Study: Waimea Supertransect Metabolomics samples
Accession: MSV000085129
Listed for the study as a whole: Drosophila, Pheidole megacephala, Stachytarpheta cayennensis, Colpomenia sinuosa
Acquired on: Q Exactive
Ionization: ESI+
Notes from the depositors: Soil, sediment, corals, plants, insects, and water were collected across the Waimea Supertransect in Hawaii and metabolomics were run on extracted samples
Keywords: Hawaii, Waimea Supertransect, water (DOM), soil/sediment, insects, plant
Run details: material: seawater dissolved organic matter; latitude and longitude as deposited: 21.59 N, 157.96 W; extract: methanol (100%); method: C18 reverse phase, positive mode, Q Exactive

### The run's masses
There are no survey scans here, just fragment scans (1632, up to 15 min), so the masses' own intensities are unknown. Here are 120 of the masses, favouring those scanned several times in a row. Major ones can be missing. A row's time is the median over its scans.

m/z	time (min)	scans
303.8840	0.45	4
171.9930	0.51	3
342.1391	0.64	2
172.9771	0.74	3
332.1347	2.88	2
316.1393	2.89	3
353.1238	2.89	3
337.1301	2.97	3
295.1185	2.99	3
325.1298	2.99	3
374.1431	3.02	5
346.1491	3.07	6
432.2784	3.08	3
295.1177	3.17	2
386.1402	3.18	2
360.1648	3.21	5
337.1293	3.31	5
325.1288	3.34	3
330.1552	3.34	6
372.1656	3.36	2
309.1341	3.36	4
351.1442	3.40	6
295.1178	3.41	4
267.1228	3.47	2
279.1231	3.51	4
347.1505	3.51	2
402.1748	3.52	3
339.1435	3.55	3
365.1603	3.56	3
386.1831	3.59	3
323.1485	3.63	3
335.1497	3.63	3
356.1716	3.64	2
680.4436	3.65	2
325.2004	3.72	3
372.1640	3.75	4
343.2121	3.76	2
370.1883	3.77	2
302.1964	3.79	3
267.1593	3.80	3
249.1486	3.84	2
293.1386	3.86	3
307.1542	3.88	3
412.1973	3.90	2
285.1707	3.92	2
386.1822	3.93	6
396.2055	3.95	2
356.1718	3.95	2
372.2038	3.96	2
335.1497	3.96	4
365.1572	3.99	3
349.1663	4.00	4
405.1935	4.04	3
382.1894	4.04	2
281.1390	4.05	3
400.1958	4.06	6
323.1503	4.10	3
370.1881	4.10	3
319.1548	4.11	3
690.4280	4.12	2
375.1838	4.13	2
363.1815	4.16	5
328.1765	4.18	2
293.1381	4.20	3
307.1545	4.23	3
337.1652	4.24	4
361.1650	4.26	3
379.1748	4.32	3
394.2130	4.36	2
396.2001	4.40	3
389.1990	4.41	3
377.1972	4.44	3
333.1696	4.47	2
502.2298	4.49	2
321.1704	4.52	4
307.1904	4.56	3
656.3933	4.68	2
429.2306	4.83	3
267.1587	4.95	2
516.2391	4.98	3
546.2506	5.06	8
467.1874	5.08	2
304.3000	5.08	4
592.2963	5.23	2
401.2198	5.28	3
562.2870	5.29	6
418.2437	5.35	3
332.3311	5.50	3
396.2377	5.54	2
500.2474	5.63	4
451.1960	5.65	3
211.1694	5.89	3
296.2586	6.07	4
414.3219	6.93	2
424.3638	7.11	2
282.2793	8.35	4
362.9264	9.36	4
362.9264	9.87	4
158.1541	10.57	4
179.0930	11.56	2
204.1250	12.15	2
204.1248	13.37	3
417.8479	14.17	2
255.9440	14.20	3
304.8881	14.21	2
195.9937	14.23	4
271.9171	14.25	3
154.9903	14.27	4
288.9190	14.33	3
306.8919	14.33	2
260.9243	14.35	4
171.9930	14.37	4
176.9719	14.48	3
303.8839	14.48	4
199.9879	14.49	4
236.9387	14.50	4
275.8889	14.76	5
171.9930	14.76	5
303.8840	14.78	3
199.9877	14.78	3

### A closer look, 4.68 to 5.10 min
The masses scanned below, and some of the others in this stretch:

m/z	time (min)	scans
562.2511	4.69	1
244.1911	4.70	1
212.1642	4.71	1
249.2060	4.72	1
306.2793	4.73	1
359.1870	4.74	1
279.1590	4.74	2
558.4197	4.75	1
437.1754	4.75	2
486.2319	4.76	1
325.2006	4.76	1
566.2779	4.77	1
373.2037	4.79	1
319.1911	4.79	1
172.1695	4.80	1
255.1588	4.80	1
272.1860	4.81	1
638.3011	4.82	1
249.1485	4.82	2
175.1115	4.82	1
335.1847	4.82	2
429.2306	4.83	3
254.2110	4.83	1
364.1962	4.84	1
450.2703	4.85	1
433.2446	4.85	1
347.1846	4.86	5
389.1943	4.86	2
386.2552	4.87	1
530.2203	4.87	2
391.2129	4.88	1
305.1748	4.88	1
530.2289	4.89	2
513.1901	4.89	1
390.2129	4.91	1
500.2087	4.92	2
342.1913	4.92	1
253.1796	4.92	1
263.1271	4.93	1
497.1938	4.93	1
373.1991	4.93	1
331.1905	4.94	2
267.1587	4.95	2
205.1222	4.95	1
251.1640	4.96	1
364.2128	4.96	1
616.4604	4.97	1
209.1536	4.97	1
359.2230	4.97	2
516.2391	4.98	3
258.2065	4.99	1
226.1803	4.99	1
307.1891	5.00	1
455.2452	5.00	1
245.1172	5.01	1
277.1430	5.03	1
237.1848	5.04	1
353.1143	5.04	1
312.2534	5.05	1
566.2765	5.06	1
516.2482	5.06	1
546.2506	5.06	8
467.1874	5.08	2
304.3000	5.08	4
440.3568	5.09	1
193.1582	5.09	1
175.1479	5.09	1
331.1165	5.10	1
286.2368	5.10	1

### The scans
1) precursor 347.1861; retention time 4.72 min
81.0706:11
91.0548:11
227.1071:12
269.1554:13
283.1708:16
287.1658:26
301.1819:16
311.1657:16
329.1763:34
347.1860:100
Composition C20H27O5+; not identified further.
Assigned peaks: 81.0706: C6H9+; 91.0548: C7H7+; 227.1071: C15H15O2+; 269.1554: C18H21O2+; 283.1708: C19H23O2+; 287.1658: C18H23O3+; 301.1819: C19H25O3+; 311.1657: C20H23O3+; 329.1763: C20H25O4+; 347.1860: C20H27O5+ precursor

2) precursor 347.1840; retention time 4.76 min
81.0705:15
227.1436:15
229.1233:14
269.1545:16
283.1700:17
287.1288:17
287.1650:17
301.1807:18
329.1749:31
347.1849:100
Composition C20H27O5+; not identified further.
Assigned peaks: 81.0705: C6H9+; 227.1436: C16H19O+; 229.1233: C15H17O2+; 269.1545: C18H21O2+; 283.1700: C19H23O2+; 287.1288: C17H19O4+; 287.1650: C18H23O3+; 301.1807: C19H25O3+; 329.1749: C20H25O4+; 347.1849: C20H27O5+ precursor

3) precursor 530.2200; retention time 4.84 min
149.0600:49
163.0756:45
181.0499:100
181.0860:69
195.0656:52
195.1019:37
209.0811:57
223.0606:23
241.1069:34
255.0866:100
Unassigned.

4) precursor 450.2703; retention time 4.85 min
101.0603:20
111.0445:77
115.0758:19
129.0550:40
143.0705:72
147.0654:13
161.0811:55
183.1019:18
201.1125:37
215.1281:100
Ion C21H40NO9+, likely [M+NH4]+ of C21H36O9; structure open.
Assigned peaks: 101.0603: C5H9O2+; 111.0445: C6H7O2+; 115.0758: C6H11O2+; 129.0550: C6H9O3+; 143.0705: C7H11O3+; 147.0654: C6H11O4+; 161.0811: C7H13O4+; 183.1019: C10H15O3+; 201.1125: C10H17O4+; 215.1281: C11H19O4+

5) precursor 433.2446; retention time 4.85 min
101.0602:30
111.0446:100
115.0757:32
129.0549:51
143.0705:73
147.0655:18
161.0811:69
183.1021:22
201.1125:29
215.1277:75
Comes out with scan 4, and together they fit one molecule, C21H36O9, as [M+NH4]+ there and [M+H]+ here. So this ion is probably C21H37O9+.
Assigned peaks: 101.0602: C5H9O2+; 111.0446: C6H7O2+; 115.0757: C6H11O2+; 129.0549: C6H9O3+; 143.0705: C7H11O3+; 147.0655: C6H11O4+; 161.0811: C7H13O4+; 183.1021: C10H15O3+; 201.1125: C10H17O4+; 215.1277: C11H19O4+

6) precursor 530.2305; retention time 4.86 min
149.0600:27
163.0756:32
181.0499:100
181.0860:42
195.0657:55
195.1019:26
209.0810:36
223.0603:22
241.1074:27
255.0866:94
Not annotated.

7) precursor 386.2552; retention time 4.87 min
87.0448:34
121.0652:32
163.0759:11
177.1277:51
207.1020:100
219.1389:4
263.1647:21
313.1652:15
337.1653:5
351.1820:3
[M+NH4]+ of C20H32O6, probably Cc1cc(CCC(=O)OCCOCCOCCO)cc(C(C)(C)C)c1O.
Assigned peaks: 87.0448: C4H7O2+; 121.0652: C8H9O+; 163.0759: C10H11O2+; 177.1277: C12H17O+; 207.1020: C12H15O3+; 313.1652: C16H25O6+
Possible structures for C20H32O6 [M+NH4]+ (probability): Cc1cc(CCC(=O)OCCOCCOCCO)cc(C(C)(C)C)c1O, p=0.78; none of these, p=0.22

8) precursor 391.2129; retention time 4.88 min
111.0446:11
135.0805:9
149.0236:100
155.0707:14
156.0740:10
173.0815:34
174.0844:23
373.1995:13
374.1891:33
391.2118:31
Ion C22H31O6+, likely [M+H]+ of C22H30O6; structure open. A better scan would help confirm this.
Assigned peaks: 111.0446: C6H7O2+; 135.0805: C9H11O+; 149.0236: C8H5O3+; 155.0707: C8H11O3+; 173.0815: C8H13O4+; 391.2118: C22H31O6+ precursor

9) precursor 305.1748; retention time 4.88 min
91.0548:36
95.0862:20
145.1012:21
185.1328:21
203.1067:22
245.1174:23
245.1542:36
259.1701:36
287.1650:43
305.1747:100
Composition C18H25O4+; not identified further.
Assigned peaks: 91.0548: C7H7+; 95.0862: C7H11+; 145.1012: C11H13+; 185.1328: C14H17+; 203.1067: C13H15O2+; 245.1174: C15H17O3+; 245.1542: C16H21O2+; 259.1701: C17H23O2+; 287.1650: C18H23O3+; 305.1747: C18H25O4+ precursor

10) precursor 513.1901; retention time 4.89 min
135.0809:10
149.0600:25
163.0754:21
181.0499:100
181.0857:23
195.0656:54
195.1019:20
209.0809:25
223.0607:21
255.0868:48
Formula candidates: C31H29O7+ 0.42; C24H34O10P+ 0.30.

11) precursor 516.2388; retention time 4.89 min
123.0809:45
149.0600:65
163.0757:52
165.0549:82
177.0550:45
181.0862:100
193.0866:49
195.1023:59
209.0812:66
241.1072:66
Formula candidates: C31H34NO6+ 0.61. If C31H34NO6+: fragment formulas: 241.1072 C12H17O5+, 209.0812 C11H13O4+, 195.1023 C11H15O3+, 193.0866 C11H13O3+, 181.0862 C10H13O3+, 177.0550 C10H9O3+, 165.0549 C9H9O3+, 163.0757 C10H11O2+, 149.0600 C9H9O2+, 123.0809 C8H11O+.

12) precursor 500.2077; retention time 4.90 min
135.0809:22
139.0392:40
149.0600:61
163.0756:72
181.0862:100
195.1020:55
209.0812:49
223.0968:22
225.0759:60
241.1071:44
Formula candidates: C30H30NO6+ 0.61. Top candidate: [M+H]+ of C30H29NO6. If C30H30NO6+: assigned product ions: 241.1071 C12H17O5+, 225.0759 C11H13O5+, 223.0968 C12H15O4+, 209.0812 C11H13O4+, 195.1020 C11H15O3+, 181.0862 C10H13O3+, 163.0756 C10H11O2+, 149.0600 C9H9O2+, 139.0392 C7H7O3+, 135.0809 C9H11O+.

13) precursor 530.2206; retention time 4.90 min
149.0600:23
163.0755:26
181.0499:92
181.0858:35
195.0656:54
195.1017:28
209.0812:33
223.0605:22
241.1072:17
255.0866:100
Formula candidates: C28H36NO7S+ 0.22; C22H37NNaO12+ 0.11.

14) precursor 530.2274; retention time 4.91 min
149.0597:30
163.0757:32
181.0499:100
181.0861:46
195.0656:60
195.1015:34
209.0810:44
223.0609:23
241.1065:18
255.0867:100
Formula candidates: C21H40NO12S+ 0.13.

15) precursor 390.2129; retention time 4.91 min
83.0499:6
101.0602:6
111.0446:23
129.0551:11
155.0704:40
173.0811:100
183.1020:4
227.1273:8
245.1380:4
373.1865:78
Ion C18H32NO8+, likely [M+NH4]+ of C18H28O8; structure open.
Assigned peaks: 83.0499: C5H7O+; 101.0602: C5H9O2+; 111.0446: C6H7O2+; 129.0551: C6H9O3+; 155.0704: C8H11O3+; 173.0811: C8H13O4+; 183.1020: C10H15O3+; 373.1865: C18H29O8+
Possible structures for C18H28O8 [M+NH4]+ (probability): O=C1CCCCC(=O)OCCOC(=O)CCCCC(=O)OCCCCO1 (in silico), p=0.11; none of these, p=0.89

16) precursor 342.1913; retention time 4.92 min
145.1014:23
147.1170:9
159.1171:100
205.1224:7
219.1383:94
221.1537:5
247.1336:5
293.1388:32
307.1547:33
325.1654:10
Ion C17H28NO6+, likely [M+NH4]+ of C17H24O6; structure open.
Assigned peaks: 145.1014: C11H13+; 147.1170: C11H15+; 159.1171: C12H15+; 205.1224: C13H17O2+; 219.1383: C14H19O2+; 221.1537: C14H21O2+; 247.1336: C15H19O3+; 293.1388: C16H21O5+; 307.1547: C17H23O5+; 325.1654: C17H25O6+

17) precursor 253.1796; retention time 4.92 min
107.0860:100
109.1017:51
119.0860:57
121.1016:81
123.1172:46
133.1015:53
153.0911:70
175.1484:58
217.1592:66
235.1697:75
Ion C15H25O3+, likely [M+H]+ of C15H24O3; structure open.
Assigned peaks: 107.0860: C8H11+; 109.1017: C8H13+; 119.0860: C9H11+; 121.1016: C9H13+; 123.1172: C9H15+; 133.1015: C10H13+; 153.0911: C9H13O2+; 175.1484: C13H19+; 217.1592: C15H21O+; 235.1697: C15H23O2+

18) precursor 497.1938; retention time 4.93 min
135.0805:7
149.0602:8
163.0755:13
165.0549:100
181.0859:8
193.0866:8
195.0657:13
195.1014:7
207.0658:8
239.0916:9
Formula candidates: C24H34O9P+ 0.23.

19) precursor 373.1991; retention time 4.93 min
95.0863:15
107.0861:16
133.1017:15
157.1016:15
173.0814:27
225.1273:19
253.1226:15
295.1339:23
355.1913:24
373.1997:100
Tentative composition C20H30NaO5+.
Assigned peaks: 95.0863: C7H11+; 107.0861: C8H11+; 133.1017: C10H13+; 157.1016: C12H13+; 173.0814: C8H13O4+; 253.1226: C17H17O2+; 355.1913: C20H28NaO4+; 373.1997: C20H30NaO5+ precursor
Possible structures for C20H30O5 [M+Na]+ (probability): Andrographolide, C=C1CCC2C(C)(CO)C(O)CCC2(C)C1CC=C1C(=O)OCC1O, p=0.18; 14-deoxy-11-hydroxyandrographolide, C=C1CCC2C(C)(CO)C(O)CCC2(C)C1C(O)CC1=CCOC1=O, p=0.04; none of these, p=0.78

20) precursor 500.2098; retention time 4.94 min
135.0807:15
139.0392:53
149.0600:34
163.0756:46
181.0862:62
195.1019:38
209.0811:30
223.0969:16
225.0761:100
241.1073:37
No annotation.

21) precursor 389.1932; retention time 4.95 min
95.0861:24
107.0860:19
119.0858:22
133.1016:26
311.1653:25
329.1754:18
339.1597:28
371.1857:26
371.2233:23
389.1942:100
Tentative composition C20H30NaO6+.
Assigned peaks: 95.0861: C7H11+; 107.0860: C8H11+; 119.0858: C9H11+; 133.1016: C10H13+; 311.1653: C20H23O3+; 371.1857: C20H28NaO5+; 389.1942: C20H30NaO6+ precursor

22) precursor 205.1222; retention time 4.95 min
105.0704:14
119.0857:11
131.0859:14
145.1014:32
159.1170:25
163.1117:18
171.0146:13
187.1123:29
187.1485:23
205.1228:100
Composition C13H17O2+; not identified further.
Assigned peaks: 105.0704: C8H9+; 119.0857: C9H11+; 131.0859: C10H11+; 145.1014: C11H13+; 159.1170: C12H15+; 163.1117: C11H15O+; 187.1123: C13H15O+; 205.1228: C13H17O2+ precursor

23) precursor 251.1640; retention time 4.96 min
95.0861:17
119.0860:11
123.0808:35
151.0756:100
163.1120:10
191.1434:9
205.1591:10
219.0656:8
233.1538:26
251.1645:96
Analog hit: Helenine | C=C1C(=O)OC2CC3(C)CCCC(C)C3=CC12 | [M+H]+ | delta +18.0106 | +H2O. That gives C15H23O3+. The link is tentative.
Assigned peaks: 95.0861: C7H11+; 119.0860: C9H11+; 123.0808: C8H11O+; 151.0756: C9H11O2+; 163.1120: C11H15O+; 191.1434: C13H19O+; 205.1591: C14H21O+; 233.1538: C15H21O2+; 251.1645: C15H23O3+ precursor

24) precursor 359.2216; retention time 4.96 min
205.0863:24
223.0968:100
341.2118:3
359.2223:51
Composition C22H31O4+; not identified further.
Assigned peaks: 205.0863: C12H13O3+; 223.0968: C12H15O4+; 359.2223: C22H31O4+ precursor

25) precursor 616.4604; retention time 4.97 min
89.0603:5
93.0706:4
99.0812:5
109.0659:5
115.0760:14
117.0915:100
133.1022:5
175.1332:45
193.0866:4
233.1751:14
[M+NH4]+ of C30H62O11: PPG (10), CC(O)COC(C)COC(C)COC(C)COC(C)COC(C)COC(C)COC(C)COC(C)COC(C)CO, or an isomer much like it.
Assigned peaks: 89.0603: C4H9O2+; 93.0706: C7H9+; 99.0812: C6H11O+; 109.0659: C7H9O+; 115.0760: C6H11O2+; 117.0915: C6H13O2+; 133.1022: C10H13+; 175.1332: C9H19O3+; 193.0866: C11H13O3+; 233.1751: C12H25O4+
Possible structures for C30H62O11 [M+NH4]+ (probability): PPG (10), CC(O)COC(C)COC(C)COC(C)COC(C)COC(C)COC(C)COC(C)COC(C)COC(C)CO, p=0.40; CC(O)COC(C)COC(C)COC(C)COC(C)COCC(C)OCC(C)OCC(C)OCC(C)OCC(C)O, p=0.10; none of these, p=0.50

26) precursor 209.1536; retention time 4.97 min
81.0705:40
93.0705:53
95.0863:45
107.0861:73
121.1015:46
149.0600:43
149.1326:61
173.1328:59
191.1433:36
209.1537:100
Composition C13H21O2+; not identified further.
Assigned peaks: 81.0705: C6H9+; 93.0705: C7H9+; 95.0863: C7H11+; 107.0861: C8H11+; 121.1015: C9H13+; 149.1326: C11H17+; 173.1328: C13H17+; 191.1433: C13H19O+; 209.1537: C13H21O2+ precursor

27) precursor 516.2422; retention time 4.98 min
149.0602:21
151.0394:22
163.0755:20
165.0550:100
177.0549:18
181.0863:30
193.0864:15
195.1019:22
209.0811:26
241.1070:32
Formula candidates: C24H38NO11+ 0.33; C28H38NO6S+ 0.13.

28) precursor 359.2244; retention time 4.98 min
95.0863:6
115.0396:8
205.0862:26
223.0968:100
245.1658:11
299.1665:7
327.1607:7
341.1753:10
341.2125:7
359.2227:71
Low-mass fragments fit 115.0396 C5H7O3+, 95.0863 C7H11+.

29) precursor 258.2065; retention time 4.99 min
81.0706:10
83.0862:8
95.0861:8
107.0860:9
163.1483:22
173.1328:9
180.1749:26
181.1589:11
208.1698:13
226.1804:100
Ion C14H28NO3+, likely [M+H]+ of C14H27NO3; structure open.
Assigned peaks: 81.0706: C6H9+; 83.0862: C6H11+; 95.0861: C7H11+; 107.0860: C8H11+; 163.1483: C12H19+; 173.1328: C13H17+; 180.1749: C12H22N+; 181.1589: C12H21O+; 208.1698: C13H22NO+; 226.1804: C13H24NO2+
Possible structures for C14H27NO3 [M+H]+ (probability): COC(=O)CCCCCCCCCCCC(N)=O (in silico), p=0.09; 14-amino-14-oxotetradecanoic acid, NC(=O)CCCCCCCCCCCCC(=O)O (in silico), p=0.03; none of these, p=0.88

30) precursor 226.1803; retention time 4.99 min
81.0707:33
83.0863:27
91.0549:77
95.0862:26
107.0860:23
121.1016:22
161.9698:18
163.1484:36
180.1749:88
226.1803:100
Composition C13H24NO2+; not identified further.
Assigned peaks: 81.0707: C6H9+; 83.0863: C6H11+; 91.0549: C7H7+; 95.0862: C7H11+; 107.0860: C8H11+; 121.1016: C9H13+; 163.1484: C12H19+; 180.1749: C12H22N+; 226.1803: C13H24NO2+ precursor

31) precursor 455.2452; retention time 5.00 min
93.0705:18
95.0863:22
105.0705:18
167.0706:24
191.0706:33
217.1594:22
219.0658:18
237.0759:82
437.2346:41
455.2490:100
Neutral losses: H2O to 437.2346. Formula candidates: C27H35O6+ 0.75. If C27H35O6+: fragments: 437.2346 C27H33O5+, 237.0759 C12H13O5+, 219.0658 C12H11O4+, 217.1594 C15H21O+, 191.0706 C11H11O3+, 167.0706 C9H11O3+, 105.0705 C8H9+, 95.0863 C7H11+, 93.0705 C7H9+. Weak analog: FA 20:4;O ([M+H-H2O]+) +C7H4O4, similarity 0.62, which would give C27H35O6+.

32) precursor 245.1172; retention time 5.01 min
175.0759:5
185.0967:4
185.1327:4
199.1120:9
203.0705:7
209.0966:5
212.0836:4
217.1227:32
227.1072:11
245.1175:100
Composition C15H17O3+; not identified further.
Assigned peaks: 175.0759: C11H11O2+; 185.0967: C13H13O+; 199.1120: C14H15O+; 203.0705: C12H11O3+; 209.0966: C15H13O+; 212.0836: C14H12O2+•; 217.1227: C14H17O2+; 227.1072: C15H15O2+; 245.1175: C15H17O3+ precursor

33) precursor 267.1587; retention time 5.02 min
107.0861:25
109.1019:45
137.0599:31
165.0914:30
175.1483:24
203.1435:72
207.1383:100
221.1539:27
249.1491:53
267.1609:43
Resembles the [M+H]+ spectrum of parthenolide (C=C1C(=O)OC2C1CCC(C)=CCCC1(C)OC21, m/z 249.1485); the precursor differs by +H2O. That gives C15H23O4+. Treat the relationship as a lead only.
Assigned peaks: 107.0861: C8H11+; 109.1019: C8H13+; 137.0599: C8H9O2+; 165.0914: C10H13O2+; 175.1483: C13H19+; 203.1435: C14H19O+; 207.1383: C13H19O2+; 221.1539: C14H21O2+; 249.1491: C15H21O3+; 267.1609: C15H23O4+ precursor

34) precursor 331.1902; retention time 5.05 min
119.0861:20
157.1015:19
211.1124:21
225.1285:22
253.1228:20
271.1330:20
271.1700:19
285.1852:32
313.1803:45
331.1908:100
Composition C20H27O4+; not identified further.
Assigned peaks: 119.0861: C9H11+; 157.1015: C12H13+; 211.1124: C15H15O+; 225.1285: C16H17O+; 253.1228: C17H17O2+; 271.1330: C17H19O3+; 271.1700: C18H23O2+; 285.1852: C19H25O2+; 313.1803: C20H25O3+; 331.1908: C20H27O4+ precursor

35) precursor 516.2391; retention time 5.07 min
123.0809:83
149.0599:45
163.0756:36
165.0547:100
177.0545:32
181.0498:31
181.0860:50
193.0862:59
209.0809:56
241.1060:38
Unknown.

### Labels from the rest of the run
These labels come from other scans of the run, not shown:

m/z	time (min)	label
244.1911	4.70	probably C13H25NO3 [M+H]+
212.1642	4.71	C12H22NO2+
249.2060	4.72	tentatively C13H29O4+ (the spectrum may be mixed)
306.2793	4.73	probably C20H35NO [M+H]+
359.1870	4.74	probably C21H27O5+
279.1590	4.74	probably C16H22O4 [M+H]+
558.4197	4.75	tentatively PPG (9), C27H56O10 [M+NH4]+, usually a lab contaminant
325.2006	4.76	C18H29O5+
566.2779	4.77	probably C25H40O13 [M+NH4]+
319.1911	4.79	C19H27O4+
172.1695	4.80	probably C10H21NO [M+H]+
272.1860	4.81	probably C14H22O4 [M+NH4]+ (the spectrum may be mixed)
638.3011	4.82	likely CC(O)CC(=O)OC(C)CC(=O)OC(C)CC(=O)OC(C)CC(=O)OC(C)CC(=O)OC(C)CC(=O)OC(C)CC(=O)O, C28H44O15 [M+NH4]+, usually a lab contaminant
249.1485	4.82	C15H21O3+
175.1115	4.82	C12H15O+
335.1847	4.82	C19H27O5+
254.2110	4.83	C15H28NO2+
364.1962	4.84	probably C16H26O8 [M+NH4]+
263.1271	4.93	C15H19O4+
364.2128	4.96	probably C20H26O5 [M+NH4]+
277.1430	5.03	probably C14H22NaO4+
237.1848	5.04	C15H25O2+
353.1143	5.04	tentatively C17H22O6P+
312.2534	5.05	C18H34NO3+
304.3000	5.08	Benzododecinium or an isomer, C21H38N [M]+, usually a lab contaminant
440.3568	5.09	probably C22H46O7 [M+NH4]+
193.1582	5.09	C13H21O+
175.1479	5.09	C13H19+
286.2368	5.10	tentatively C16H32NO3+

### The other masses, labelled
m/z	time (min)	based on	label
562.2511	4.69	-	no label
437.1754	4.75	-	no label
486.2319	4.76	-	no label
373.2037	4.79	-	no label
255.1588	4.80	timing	probably [M+H]+ of the molecule that gives 272.1860 (C14H22O4)
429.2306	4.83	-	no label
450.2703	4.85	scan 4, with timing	probably [M+NH4]+ of the molecule that gives 433.2446 (C21H36O9)
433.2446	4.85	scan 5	probably C21H36O9 [M+H]+
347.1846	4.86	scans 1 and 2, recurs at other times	C20H27O5+ (perhaps background, or a peak's tail)
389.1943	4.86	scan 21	tentatively C20H30NaO6+
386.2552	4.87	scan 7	likely Cc1cc(CCC(=O)OCCOCCOCCO)cc(C(C)(C)C)c1O, C20H32O6 [M+NH4]+, usually a lab contaminant
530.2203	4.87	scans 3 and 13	no label
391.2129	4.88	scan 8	probably C22H30O6 [M+H]+
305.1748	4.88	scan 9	C18H25O4+
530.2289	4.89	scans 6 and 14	no label
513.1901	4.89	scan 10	no label
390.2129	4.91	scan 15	probably C18H28O8 [M+NH4]+
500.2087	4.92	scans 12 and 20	no label
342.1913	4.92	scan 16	probably C17H24O6 [M+NH4]+
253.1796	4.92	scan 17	probably C15H24O3 [M+H]+
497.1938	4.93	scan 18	no label
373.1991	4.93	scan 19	tentatively C20H30NaO5+
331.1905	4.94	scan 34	C20H27O4+
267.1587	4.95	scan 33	C15H23O4+
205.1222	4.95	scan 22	C13H17O2+
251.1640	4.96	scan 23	C15H23O3+
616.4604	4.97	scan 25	PPG (10) or an isomer, C30H62O11 [M+NH4]+, usually a lab contaminant
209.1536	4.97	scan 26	C13H21O2+
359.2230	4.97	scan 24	C22H31O4+
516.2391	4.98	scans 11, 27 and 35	no label
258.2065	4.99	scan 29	probably C14H27NO3 [M+H]+
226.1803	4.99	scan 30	C13H24NO2+
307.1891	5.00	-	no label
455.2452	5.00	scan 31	no label
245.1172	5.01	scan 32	C15H17O3+
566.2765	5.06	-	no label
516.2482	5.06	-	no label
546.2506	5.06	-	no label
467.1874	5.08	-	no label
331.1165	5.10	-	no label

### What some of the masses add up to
- At 4.81 min, 2 masses probably come from one molecule, C14H22O4: 272.1860 [M+NH4]+ and 255.1588 [M+H]+.
- At 4.85 min, 2 masses probably come from one molecule, C21H36O9: 433.2446 [M+H]+ and 450.2703 [M+NH4]+.